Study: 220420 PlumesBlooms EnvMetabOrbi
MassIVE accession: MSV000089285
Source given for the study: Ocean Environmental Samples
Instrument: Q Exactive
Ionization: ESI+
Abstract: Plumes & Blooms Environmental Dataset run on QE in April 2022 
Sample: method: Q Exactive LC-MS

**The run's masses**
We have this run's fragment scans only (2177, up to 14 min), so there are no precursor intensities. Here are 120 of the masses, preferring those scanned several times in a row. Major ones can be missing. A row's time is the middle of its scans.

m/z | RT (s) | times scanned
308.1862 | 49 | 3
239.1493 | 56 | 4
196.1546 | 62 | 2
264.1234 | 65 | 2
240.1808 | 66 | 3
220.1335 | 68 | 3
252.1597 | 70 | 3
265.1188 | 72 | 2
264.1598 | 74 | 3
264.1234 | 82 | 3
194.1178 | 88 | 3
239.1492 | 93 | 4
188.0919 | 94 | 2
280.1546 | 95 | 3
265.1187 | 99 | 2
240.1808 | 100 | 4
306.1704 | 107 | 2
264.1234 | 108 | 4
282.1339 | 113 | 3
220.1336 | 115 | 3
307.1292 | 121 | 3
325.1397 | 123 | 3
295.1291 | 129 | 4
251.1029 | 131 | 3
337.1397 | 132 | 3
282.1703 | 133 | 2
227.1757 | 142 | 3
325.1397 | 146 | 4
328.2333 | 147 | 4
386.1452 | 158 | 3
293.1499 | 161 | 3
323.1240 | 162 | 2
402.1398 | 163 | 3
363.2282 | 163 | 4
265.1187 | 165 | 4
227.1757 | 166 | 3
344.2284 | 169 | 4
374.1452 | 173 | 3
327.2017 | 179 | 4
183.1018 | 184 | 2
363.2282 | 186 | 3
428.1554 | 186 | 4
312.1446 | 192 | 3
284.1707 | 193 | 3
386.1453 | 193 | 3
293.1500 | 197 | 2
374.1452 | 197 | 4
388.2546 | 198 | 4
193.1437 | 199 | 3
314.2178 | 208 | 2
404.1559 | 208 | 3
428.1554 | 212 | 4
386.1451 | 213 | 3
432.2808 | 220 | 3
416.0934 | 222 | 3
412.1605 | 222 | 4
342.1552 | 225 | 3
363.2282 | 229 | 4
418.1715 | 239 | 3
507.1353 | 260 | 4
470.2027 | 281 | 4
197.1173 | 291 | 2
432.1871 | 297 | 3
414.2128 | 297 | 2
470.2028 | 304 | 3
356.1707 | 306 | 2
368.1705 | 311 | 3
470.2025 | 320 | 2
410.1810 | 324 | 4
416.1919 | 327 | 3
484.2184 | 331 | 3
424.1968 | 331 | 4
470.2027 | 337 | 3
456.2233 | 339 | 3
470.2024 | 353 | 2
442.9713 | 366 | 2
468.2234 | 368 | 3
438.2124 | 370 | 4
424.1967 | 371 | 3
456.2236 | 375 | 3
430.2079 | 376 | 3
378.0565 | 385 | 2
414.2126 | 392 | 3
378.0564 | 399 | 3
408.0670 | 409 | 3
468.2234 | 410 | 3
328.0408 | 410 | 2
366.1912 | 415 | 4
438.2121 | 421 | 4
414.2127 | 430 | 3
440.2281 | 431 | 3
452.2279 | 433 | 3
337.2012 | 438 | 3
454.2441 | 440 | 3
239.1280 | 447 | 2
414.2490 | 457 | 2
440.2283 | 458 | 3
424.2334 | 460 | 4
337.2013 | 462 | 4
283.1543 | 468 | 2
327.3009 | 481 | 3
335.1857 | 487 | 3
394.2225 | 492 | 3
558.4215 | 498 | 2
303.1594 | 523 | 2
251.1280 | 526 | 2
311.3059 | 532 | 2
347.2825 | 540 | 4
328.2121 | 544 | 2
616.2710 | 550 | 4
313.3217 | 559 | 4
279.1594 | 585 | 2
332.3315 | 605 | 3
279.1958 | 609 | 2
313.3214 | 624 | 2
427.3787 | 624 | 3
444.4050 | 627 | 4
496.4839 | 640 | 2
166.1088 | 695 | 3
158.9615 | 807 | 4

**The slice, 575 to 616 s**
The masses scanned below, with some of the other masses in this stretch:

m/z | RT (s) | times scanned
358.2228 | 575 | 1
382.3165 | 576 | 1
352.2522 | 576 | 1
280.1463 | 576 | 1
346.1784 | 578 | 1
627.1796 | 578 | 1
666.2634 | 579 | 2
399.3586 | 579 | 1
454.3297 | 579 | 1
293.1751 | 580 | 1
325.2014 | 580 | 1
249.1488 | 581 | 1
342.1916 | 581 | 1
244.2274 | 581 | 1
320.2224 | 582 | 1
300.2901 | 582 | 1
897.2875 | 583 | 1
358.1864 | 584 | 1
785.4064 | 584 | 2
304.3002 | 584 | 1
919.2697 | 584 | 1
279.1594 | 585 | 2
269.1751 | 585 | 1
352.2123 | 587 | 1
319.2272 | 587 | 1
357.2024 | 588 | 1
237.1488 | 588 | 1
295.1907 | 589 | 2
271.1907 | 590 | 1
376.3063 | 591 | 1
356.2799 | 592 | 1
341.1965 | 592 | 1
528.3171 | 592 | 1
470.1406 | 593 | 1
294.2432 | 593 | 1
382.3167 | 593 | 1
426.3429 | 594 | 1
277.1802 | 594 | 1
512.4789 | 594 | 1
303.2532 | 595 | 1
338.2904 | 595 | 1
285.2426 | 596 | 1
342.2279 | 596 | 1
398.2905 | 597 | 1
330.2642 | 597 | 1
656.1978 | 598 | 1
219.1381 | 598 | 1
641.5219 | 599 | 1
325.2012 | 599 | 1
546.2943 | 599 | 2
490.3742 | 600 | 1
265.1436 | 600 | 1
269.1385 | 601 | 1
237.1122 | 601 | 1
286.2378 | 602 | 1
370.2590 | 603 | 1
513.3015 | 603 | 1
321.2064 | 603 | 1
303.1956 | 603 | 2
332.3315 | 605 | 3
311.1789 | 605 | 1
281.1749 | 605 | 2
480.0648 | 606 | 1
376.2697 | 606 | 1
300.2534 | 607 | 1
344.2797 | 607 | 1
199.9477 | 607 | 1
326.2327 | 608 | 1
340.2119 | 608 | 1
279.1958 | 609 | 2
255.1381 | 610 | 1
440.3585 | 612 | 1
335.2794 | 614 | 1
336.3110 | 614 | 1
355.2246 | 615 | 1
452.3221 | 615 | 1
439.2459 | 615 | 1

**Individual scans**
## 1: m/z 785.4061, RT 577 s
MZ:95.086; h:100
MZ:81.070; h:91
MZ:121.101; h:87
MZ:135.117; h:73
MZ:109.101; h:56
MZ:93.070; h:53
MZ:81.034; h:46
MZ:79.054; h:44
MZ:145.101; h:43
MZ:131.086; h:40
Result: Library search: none. No confident formula. Small ions: 145.101 C11H13+, 135.117 C10H15+, 131.086 C10H11+, 121.101 C9H13+, 109.101 C8H13+, 95.086 C7H11+, 93.070 C7H9+, 81.070 C6H9+, 81.034 C5H5O+, 79.054 C6H7+.

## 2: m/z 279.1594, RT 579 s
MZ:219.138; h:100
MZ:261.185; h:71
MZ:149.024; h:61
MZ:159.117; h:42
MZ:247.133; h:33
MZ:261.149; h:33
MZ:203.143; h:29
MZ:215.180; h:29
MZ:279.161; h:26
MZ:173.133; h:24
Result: Likely formula C16H22O4 ([M+H]+, ion C16H23O4+).
Peak assignments: 149.024 = C8H5O3+; 159.117 = C12H15+; 173.133 = C13H17+; 203.143 = C14H19O+ loss of C2H4O3; 219.138 = C14H19O2+ loss of C2H4O2; 247.133 = C15H19O3+ loss of CH4O; 261.149 = C16H21O3+ loss of H2O; 279.161 = precursor

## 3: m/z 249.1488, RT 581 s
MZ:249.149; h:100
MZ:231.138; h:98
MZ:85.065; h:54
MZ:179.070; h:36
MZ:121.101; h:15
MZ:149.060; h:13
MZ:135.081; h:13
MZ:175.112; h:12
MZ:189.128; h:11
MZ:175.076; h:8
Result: Likely formula C15H20O3 ([M+H]+, ion C15H21O3+).
Peak assignments: 85.065 = C5H9O+; 121.101 = C9H13+; 135.081 = C9H11O+; 149.060 = C9H9O2+; 175.076 = C11H11O2+ loss of C4H10O; 175.112 = C12H15O+ loss of C3H6O2; 179.070 = C10H11O3+ loss of C5H10; 189.128 = C13H17O+ loss of C2H4O2; 231.138 = C15H19O2+ loss of H2O; 249.149 = precursor

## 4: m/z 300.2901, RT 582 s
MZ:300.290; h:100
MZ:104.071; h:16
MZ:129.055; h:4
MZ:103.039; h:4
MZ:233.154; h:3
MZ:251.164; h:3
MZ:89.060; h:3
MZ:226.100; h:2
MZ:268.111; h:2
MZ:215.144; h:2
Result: Ion formula probably C18H38NO2+.

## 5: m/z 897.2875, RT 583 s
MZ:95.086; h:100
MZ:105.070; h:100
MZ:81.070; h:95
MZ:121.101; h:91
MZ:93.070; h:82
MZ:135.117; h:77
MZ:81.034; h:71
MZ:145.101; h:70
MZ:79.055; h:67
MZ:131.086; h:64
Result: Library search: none. No confident formula. Small ions: 145.101 C11H13+, 135.117 C10H15+, 131.086 C10H11+, 121.101 C9H13+, 105.070 C8H9+, 95.086 C7H11+, 93.070 C7H9+, 81.070 C6H9+, 81.034 C5H5O+, 79.055 C6H7+.

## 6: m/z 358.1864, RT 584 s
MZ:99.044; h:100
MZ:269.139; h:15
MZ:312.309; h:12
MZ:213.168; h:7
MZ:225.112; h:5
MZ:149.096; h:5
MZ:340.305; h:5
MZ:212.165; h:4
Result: Likely formula C17H24O7 ([M+NH4]+, ion C17H28NO7+).
Peak assignments: 99.044 = C5H7O2+; 149.096 = C10H13O+; 212.165 = C12H22NO2+; 225.112 = C12H17O4+; 269.139 = C14H21O5+ loss of C3H7NO2

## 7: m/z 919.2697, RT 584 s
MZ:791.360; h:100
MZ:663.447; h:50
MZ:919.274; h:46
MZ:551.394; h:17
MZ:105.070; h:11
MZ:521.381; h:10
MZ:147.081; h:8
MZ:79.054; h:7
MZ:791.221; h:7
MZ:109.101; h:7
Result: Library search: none. No confident formula. Small ions: 109.101 C8H13+, 105.070 C8H9+, 79.054 C6H7+.

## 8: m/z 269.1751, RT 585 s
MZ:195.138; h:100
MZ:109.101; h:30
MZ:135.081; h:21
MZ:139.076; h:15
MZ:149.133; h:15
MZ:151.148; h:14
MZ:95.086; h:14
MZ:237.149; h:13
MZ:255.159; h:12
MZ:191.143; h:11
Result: Likely formula C15H24O4 ([M+H]+, ion C15H25O4+).
Peak assignments: 95.086 = C7H11+; 109.101 = C8H13+; 135.081 = C9H11O+; 139.076 = C8H11O2+; 149.133 = C11H17+; 151.148 = C11H19+; 191.143 = C13H19O+ loss of C2H6O3; 195.138 = C12H19O2+ loss of C3H6O2; 237.149 = C14H21O3+ loss of CH4O; 255.159 = C14H23O4+ loss of CH2

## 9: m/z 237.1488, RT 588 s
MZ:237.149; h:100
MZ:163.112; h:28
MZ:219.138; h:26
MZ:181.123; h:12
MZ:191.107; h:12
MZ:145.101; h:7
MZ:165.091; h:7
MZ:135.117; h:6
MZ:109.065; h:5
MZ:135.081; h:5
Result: The ion is C14H21O3+.
Peak assignments: 109.065 = C7H9O+; 135.081 = C9H11O+; 135.117 = C10H15+; 145.101 = C11H13+ loss of C3H8O3; 163.112 = C11H15O+ loss of C3H6O2; 165.091 = C10H13O2+ loss of C4H8O; 181.123 = C11H17O2+ loss of C3H4O; 191.107 = C12H15O2+ loss of C2H6O; 219.138 = C14H19O2+ loss of H2O; 237.149 = precursor

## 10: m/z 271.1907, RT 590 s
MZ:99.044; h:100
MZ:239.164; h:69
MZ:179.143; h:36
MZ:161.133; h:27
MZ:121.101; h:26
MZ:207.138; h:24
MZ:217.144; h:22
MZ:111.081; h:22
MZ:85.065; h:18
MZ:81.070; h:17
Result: Likely formula C15H26O4 ([M+H]+, ion C15H27O4+).
Peak assignments: 81.070 = C6H9+; 85.065 = C5H9O+; 99.044 = C5H7O2+; 111.081 = C7H11O+; 121.101 = C9H13+; 161.133 = C12H17+; 179.143 = C12H19O+ loss of C3H8O3; 207.138 = C13H19O2+; 217.144 = C11H21O4+ loss of C4H6; 239.164 = C14H23O3+ loss of CH4O

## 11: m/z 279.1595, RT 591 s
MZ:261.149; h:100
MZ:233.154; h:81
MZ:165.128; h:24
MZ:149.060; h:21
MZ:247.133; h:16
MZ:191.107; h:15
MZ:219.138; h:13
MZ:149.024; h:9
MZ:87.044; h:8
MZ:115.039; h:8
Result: Likely formula C16H22O4 ([M+H]+, ion C16H23O4+).
Structure candidates for C16H22O4 [M+H]+, most likely first: 0.06 COc1cc(C)c(C(=O)CCCC(=O)O)cc1C(C)C; 0.04 5-(4-ethoxy-2,3,6-trimethylphenyl)-5-oxopentanoic acid, CCOc1cc(C)c(C(=O)CCCC(=O)O)c(C)c1C; 0.90 something else
Peak assignments: 87.044 = C4H7O2+; 115.039 = C5H7O3+; 149.024 = C8H5O3+; 149.060 = C9H9O2+; 165.128 = C11H17O+; 191.107 = C12H15O2+ loss of C4H8O2; 219.138 = C14H19O2+ loss of C2H4O2; 233.154 = C15H21O2+ loss of CH2O2; 247.133 = C15H19O3+ loss of CH4O; 261.149 = C16H21O3+ loss of H2O

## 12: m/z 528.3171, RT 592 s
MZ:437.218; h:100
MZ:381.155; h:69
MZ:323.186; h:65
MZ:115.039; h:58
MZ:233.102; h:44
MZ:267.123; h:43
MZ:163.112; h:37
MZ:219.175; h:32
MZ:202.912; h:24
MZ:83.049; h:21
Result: Likely formula C27H42O9 ([M+NH4]+, ion C27H46NO9+). This scan alone may not settle the call.
Peak assignments: 83.049 = C5H7O+; 115.039 = C5H7O3+; 163.112 = C11H15O+; 219.175 = C15H23O+; 233.102 = C10H17O6+; 267.123 = C14H19O5+; 323.186 = C18H27O5+

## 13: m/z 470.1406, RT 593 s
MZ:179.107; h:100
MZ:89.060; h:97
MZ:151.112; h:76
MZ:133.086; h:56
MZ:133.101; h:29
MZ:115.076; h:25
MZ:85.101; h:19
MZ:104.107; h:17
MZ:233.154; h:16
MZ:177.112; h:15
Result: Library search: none. No confident formula. Small ions: 151.112 C10H15O+, 133.101 C10H13+, 133.086 C6H13O3+, 115.076 C6H11O2+, 104.107 C5H14NO+, 89.060 C4H9O2+, 85.101 C6H13+.

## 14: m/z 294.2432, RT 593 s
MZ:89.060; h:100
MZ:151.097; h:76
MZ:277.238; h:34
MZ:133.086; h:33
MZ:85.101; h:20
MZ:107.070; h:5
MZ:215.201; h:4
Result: Ion formula probably C18H32NO2+. This scan alone may not settle the call.

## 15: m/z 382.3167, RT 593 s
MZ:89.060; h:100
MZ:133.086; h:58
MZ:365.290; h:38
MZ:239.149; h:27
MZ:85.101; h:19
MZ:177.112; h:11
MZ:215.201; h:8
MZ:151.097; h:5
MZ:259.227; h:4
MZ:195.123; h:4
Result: Likely formula C19H40O6 ([M+NH4]+, ion C19H44NO6+). Class: Organooxygen compounds.
Peak assignments: 85.101 = C6H13+; 89.060 = C4H9O2+; 133.086 = C6H13O3+; 151.097 = C6H15O4+; 177.112 = C8H17O4+; 239.149 = C10H23O6+; 365.290 = C19H41O6+ loss of NH3

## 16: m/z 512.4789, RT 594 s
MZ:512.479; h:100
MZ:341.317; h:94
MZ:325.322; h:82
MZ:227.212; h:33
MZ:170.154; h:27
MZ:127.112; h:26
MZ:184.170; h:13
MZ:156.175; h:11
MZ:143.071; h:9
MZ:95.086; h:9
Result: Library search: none. Candidate ion formulas, none certain: C30H62N3O3+, score 0.63. The first would be C30H61N3O3 as [M+H]+. Under C30H62N3O3+: fragment formulas: 341.317 C20H41N2O2+, 325.322 C20H41N2O+, 227.212 C13H27N2O+, 184.170 C11H22NO+, 170.154 C10H20NO+, 156.175 C10H22N+, 143.071 C7H11O3+, 127.112 C8H15O+, 95.086 C7H11+.

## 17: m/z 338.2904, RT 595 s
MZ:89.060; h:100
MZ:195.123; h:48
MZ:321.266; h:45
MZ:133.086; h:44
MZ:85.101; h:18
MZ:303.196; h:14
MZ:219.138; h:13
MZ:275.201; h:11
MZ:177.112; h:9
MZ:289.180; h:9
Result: Tentatively 2-[2-[2-(2-nonoxyethoxy)ethoxy]ethoxy]ethanol, CCCCCCCCCOCCOCCOCCOCCO or a related isomer (C17H36O5, [M+NH4]+). Class: Organooxygen compounds.
Structure candidates for C17H36O5 [M+NH4]+, most likely first: 0.34 2-[2-[2-(2-nonoxyethoxy)ethoxy]ethoxy]ethanol, CCCCCCCCCOCCOCCOCCOCCO; 0.66 something else
Peak assignments: 85.101 = C6H13+; 195.123 = C8H19O5+

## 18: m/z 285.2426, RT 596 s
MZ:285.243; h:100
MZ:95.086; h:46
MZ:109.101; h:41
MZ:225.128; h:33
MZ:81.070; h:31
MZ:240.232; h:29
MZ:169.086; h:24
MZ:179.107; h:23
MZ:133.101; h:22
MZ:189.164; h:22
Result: Tentatively the lipid MG 14:0 (C17H34O4, [M+H-H2O]+). This scan alone may not settle the call.
Peak assignments: 81.070 = C6H9+; 95.086 = C7H11+; 109.101 = C8H13+; 133.101 = C10H13+; 189.164 = C14H21+; 285.243 = precursor

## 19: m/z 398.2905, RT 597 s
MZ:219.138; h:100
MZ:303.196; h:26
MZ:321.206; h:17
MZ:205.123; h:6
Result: Ion formula probably C22H40NO5+. This scan alone may not settle the call. Some main peaks are unassigned, so the spectrum may be mixed.

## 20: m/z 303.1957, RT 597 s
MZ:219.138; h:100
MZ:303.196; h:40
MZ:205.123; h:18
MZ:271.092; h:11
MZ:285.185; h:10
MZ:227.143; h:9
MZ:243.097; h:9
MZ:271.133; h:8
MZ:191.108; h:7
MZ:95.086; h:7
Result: The ion is C19H27O3+.
Peak assignments: 95.086 = C7H11+; 191.108 = C12H15O2+; 205.123 = C13H17O2+ loss of C6H10O; 219.138 = C14H19O2+ loss of C5H8O; 227.143 = C16H19O+ loss of C3H8O2; 285.185 = C19H25O2+ loss of H2O; 303.196 = precursor

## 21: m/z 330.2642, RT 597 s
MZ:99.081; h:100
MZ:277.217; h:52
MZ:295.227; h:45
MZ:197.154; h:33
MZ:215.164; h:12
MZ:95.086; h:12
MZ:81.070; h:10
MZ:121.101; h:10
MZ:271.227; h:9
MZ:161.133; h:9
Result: The ion is C18H36NO4+.
Peak assignments: 81.070 = C6H9+; 95.086 = C7H11+; 99.081 = C6H11O+; 121.101 = C9H13+; 161.133 = C12H17+; 197.154 = C12H21O2+; 215.164 = C12H23O3+; 271.227 = C16H31O3+ loss of C2H5NO; 277.217 = C18H29O2+ loss of 2 H2O + NH3; 295.227 = C18H31O3+ loss of H2O + NH3

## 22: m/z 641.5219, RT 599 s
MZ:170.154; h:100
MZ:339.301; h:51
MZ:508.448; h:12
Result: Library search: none. Candidate ion formulas, none certain: C35H69N4O6+, score 0.33. Small ions: 170.154 C10H20NO+.

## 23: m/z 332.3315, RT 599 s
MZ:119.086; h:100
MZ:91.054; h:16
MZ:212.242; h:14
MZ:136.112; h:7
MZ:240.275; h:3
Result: Likely dodecyl-[(4-ethylphenyl)methyl]-dimethylazanium, CCCCCCCCCCCC[N+](C)(C)Cc1ccc(CC)cc1 or a close isomer (C23H42N, [M]+). Class: Benzene and substituted derivatives.
Peak assignments: 91.054 = C7H7+; 119.086 = C9H11+; 136.112 = C9H14N+

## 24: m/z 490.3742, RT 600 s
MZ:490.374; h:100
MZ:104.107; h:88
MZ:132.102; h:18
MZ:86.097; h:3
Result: Likely LDGCC 16:0, CCCCCCCCCCCCCCCC(=O)OCC(O)COC(OCC[N+](C)(C)C)C(=O)[O-] or a close isomer (C26H51NO7, [M+H]+).
Peak assignments: 104.107 = C5H14NO+; 132.102 = C6H14NO2+; 490.374 = precursor

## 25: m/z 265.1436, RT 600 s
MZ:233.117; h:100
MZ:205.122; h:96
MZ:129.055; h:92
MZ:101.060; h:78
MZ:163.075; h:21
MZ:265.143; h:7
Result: The ion is C15H21O4+.
Peak assignments: 101.060 = C5H9O2+; 129.055 = C6H9O3+; 163.075 = C10H11O2+; 205.122 = C13H17O2+ loss of C2H4O2; 233.117 = C14H17O3+ loss of CH4O; 265.143 = precursor

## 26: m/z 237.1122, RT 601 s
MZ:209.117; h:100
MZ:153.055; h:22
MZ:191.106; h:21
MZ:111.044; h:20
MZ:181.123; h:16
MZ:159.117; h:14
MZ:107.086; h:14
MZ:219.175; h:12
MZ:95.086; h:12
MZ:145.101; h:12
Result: The ion is C13H17O4+.
Structure candidates for C13H16O4 [M+H]+, most likely first: 0.06 CC1(C)CC(=O)C2=C(C1)OC1OC(=O)CC21C; 0.06 CC1(C)CC(=O)C2=C(C1)OC1(CCC(=O)O1)C2; 0.88 something else
Peak assignments: 95.086 = C7H11+; 107.086 = C8H11+; 111.044 = C6H7O2+; 145.101 = C11H13+ loss of C2H4O4; 153.055 = C8H9O3+ loss of C5H8O; 159.117 = C12H15+ loss of CH2O4; 181.123 = C11H17O2+ loss of C2O2; 191.106 = C12H15O2+ loss of CH2O2; 209.117 = C12H17O3+ loss of CO

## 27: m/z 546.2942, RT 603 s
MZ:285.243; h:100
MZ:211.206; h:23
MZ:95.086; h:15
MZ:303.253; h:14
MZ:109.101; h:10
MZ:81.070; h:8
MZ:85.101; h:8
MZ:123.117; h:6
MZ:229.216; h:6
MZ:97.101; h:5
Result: Tentatively the lipid SQMG 14:0 (C23H44O11S, [M+NH4]+).
Peak assignments: 81.070 = C6H9+; 85.101 = C6H13+; 95.086 = C7H11+; 97.101 = C7H13+; 109.101 = C8H13+; 123.117 = C9H15+; 211.206 = C14H27O+; 229.216 = C14H29O2+; 285.243 = C17H33O3+; 303.253 = C17H35O4+

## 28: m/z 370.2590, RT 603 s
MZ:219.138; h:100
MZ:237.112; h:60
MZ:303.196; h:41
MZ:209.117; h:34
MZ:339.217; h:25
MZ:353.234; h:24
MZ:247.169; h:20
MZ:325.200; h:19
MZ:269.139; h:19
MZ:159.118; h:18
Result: Likely formula C20H32O5 ([M+NH4]+, ion C20H36NO5+).
Peak assignments: 159.118 = C12H15+; 209.117 = C12H17O3+; 269.139 = C14H21O5+; 303.196 = C19H27O3+; 339.217 = C19H31O5+ loss of CH5N

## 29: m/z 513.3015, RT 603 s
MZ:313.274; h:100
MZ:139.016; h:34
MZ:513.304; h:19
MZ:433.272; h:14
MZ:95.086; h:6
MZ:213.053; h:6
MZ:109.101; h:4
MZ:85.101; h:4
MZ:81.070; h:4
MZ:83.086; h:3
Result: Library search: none. Candidate ion formulas, none certain: C29H46NaO4S+, score 0.15. Small ions: 95.086 C7H11+.

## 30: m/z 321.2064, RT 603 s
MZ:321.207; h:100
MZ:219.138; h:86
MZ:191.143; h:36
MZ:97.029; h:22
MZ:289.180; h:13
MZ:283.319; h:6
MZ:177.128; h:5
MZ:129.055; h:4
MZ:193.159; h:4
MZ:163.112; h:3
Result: Likely formula C19H28O4 ([M+H]+, ion C19H29O4+).
Peak assignments: 97.029 = C5H5O2+; 129.055 = C6H9O3+; 177.128 = C12H17O+; 191.143 = C13H19O+; 193.159 = C13H21O+; 219.138 = C14H19O2+; 289.180 = C18H25O3+ loss of CH4O; 321.207 = precursor

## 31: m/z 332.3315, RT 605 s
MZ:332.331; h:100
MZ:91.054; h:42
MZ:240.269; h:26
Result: [M]+ of C23H42N: Benzyl-dimethyl-tetradecylammonium, CCCCCCCCCCCCCC[N+](C)(C)Cc1ccccc1, or an isomer much like it. Class: Benzene and substituted derivatives.
Peak assignments: 91.054 = C7H7+; 240.269 = C16H34N+ loss of C7H8; 332.331 = precursor

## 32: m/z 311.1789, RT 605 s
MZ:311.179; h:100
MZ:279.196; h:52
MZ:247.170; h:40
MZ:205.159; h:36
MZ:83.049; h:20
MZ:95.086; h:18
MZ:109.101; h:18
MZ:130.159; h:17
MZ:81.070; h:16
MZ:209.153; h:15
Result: Likely formula C16H26N2O2S ([M+H]+, ion C16H27N2O2S+). Class: Benzene and substituted derivatives. This scan alone may not settle the call.
Structure candidates for C16H26N2O2S [M+H]+, most likely first: 0.33 N,N-dibutyl-N'-(4-methylphenyl)sulfonylmethanimidamide, CCCCN(C=NS(=O)(=O)c1ccc(C)cc1)CCCC; 0.67 something else
Peak assignments: 81.070 = C6H9+; 83.049 = C5H7O+; 95.086 = C7H11+; 109.101 = C8H13+; 130.159 = C8H20N+; 205.159 = C14H21O+; 209.153 = C13H21O2+; 247.170 = C16H23O2+ loss of H4N2S; 311.179 = precursor

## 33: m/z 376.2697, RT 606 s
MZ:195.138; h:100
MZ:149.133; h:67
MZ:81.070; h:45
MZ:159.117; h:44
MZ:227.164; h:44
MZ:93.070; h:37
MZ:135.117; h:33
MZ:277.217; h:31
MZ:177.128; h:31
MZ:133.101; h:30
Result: Likely formula C19H34O6 ([M+NH4]+, ion C19H38NO6+).
Peak assignments: 81.070 = C6H9+; 93.070 = C7H9+; 133.101 = C10H13+; 135.117 = C10H15+; 149.133 = C11H17+; 159.117 = C12H15+; 177.128 = C12H17O+; 195.138 = C12H19O2+; 227.164 = C13H23O3+; 277.217 = C18H29O2+

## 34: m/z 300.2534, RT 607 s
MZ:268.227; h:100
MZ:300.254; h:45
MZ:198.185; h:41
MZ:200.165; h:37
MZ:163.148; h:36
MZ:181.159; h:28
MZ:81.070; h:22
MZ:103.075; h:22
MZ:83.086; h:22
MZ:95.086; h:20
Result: The ion is C17H34NO3+.
Peak assignments: 81.070 = C6H9+; 83.086 = C6H11+; 95.086 = C7H11+; 103.075 = C5H11O2+; 163.148 = C12H19+; 181.159 = C12H21O+; 198.185 = C12H24NO+; 200.165 = C11H22NO2+; 268.227 = C16H30NO2+ loss of CH4O; 300.254 = precursor

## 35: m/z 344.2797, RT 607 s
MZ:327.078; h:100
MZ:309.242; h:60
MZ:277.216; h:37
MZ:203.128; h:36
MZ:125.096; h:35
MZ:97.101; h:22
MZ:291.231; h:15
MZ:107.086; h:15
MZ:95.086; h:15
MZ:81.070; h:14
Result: Likely formula C19H34O4 ([M+NH4]+, ion C19H38NO4+).
Peak assignments: 81.070 = C6H9+; 95.086 = C7H11+; 97.101 = C7H13+; 107.086 = C8H11+; 125.096 = C8H13O+; 203.128 = C10H19O4+; 277.216 = C18H29O2+; 291.231 = C19H31O2+ loss of 2 H2O + NH3; 309.242 = C19H33O3+ loss of H2O + NH3

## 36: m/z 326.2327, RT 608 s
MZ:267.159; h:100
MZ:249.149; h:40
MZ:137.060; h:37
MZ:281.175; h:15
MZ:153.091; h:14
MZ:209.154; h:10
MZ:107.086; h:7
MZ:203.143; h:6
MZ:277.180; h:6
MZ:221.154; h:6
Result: The ion is C18H32NO4+.
Peak assignments: 107.086 = C8H11+; 137.060 = C8H9O2+; 153.091 = C9H13O2+; 209.154 = C13H21O2+; 221.154 = C14H21O2+; 249.149 = C15H21O3+; 267.159 = C15H23O4+ loss of C3H9N; 277.180 = C17H25O3+; 281.175 = C16H25O4+ loss of C2H7N

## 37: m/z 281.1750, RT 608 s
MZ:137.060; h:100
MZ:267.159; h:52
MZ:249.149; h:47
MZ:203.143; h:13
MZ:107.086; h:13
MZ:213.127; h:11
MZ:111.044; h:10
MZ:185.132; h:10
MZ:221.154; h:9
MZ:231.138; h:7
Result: Likely formula C16H24O4 ([M+H]+, ion C16H25O4+).
Peak assignments: 107.086 = C8H11+; 111.044 = C6H7O2+; 137.060 = C8H9O2+; 185.132 = C14H17+; 203.143 = C14H19O+ loss of C2H6O3; 213.127 = C15H17O+; 221.154 = C14H21O2+ loss of C2H4O2; 231.138 = C15H19O2+; 249.149 = C15H21O3+ loss of CH4O; 267.159 = C15H23O4+ loss of CH2

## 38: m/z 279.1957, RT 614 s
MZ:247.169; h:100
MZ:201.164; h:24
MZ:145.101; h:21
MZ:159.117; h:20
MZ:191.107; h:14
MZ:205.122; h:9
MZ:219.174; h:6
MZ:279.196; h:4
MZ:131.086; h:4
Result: The ion is C17H27O3+.
Peak assignments: 145.101 = C11H13+; 159.117 = C12H15+; 191.107 = C12H15O2+ loss of C5H12O; 201.164 = C15H21+ loss of C2H6O3; 205.122 = C13H17O2+ loss of C4H10O; 219.174 = C15H23O+ loss of C2H4O2; 247.169 = C16H23O2+ loss of CH4O; 279.196 = precursor

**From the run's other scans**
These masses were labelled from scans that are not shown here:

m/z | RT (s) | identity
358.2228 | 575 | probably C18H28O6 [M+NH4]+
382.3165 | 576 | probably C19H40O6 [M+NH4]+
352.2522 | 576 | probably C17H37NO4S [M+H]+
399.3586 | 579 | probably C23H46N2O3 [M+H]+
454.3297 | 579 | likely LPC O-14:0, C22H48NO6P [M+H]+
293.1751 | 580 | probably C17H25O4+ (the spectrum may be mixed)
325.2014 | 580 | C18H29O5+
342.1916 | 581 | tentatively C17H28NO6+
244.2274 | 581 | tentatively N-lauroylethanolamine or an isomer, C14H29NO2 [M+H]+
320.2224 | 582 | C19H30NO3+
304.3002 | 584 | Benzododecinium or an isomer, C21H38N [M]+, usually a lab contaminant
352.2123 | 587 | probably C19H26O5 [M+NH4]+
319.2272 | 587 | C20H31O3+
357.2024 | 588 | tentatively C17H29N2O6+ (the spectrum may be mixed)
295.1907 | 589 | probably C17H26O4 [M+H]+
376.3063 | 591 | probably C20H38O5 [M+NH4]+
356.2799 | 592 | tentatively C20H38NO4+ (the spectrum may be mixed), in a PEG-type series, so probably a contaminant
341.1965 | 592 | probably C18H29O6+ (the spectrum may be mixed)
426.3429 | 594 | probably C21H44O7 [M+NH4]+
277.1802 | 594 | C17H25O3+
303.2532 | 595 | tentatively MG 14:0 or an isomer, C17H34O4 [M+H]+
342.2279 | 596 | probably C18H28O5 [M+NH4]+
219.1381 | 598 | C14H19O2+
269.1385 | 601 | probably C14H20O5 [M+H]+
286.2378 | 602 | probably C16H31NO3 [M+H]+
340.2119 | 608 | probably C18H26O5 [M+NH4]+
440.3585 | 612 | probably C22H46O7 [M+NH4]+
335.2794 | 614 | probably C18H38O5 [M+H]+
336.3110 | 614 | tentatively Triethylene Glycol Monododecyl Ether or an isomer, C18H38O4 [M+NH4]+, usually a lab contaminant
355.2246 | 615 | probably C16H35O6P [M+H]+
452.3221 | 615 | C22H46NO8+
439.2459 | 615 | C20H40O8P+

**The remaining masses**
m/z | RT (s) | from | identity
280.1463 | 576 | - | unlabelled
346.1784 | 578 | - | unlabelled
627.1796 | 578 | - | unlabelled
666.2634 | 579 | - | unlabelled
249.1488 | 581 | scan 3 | probably C15H20O3 [M+H]+
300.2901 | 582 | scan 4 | tentatively C18H38NO2+
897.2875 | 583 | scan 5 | unlabelled
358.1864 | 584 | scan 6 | probably C17H24O7 [M+NH4]+
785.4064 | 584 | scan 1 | unlabelled
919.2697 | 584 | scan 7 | unlabelled
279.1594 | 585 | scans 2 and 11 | probably C16H22O4 [M+H]+
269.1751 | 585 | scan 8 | probably C15H24O4 [M+H]+
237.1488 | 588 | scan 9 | C14H21O3+
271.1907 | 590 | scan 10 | probably C15H26O4 [M+H]+
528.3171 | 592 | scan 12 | probably C27H42O9 [M+NH4]+
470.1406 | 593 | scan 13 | unlabelled
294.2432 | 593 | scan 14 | tentatively C18H32NO2+
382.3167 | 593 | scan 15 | probably C19H40O6 [M+NH4]+
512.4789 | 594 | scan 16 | unlabelled
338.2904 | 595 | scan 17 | tentatively 2-[2-[2-(2-nonoxyethoxy)ethoxy]ethoxy]ethanol or an isomer, C17H36O5 [M+NH4]+, usually a lab contaminant
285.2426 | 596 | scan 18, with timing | probably [M+H-H2O]+ of the molecule that gives 303.2532 (tentatively MG 14:0 or an isomer)
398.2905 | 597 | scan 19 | tentatively C22H40NO5+ (the spectrum may be mixed)
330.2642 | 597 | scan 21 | C18H36NO4+
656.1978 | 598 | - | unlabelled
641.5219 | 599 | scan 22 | unlabelled
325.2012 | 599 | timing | probably [M+H]+ of the molecule that gives 342.2279 (C18H28O5)
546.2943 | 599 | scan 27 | tentatively SQMG 14:0, C23H44O11S [M+NH4]+
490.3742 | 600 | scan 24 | likely LDGCC 16:0 or an isomer, C26H51NO7 [M+H]+
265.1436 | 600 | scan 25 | C15H21O4+
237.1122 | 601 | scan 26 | C13H17O4+
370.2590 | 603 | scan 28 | probably C20H32O5 [M+NH4]+
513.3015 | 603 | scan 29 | unlabelled
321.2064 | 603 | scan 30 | probably C19H28O4 [M+H]+
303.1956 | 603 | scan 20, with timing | probably [M+H-H2O]+ of the molecule that gives 321.2064 (C19H28O4)
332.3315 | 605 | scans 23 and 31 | likely dodecyl-[(4-ethylphenyl)methyl]-dimethylazanium or an isomer, C23H42N [M]+, usually a lab contaminant
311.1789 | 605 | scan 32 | probably C16H26N2O2S [M+H]+
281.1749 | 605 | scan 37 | probably C16H24O4 [M+H]+
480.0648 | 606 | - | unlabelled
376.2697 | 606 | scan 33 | probably C19H34O6 [M+NH4]+
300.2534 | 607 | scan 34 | C17H34NO3+
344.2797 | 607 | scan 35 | probably C19H34O4 [M+NH4]+
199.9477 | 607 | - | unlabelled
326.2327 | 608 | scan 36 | C18H32NO4+
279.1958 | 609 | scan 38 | C17H27O3+
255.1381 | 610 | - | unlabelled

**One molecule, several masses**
- At 595 s, 2 masses probably come from one molecule, tentatively MG 14:0 or an isomer (C17H34O4): 303.2532 [M+H]+ and 285.2426 [M+H-H2O]+.
- At 596 s, 2 masses probably come from one molecule, C18H28O5: 342.2279 [M+NH4]+ and 325.2012 [M+H]+.
- At 603 s, 2 masses probably come from one molecule, C19H28O4: 321.2064 [M+H]+ and 303.1956 [M+H-H2O]+.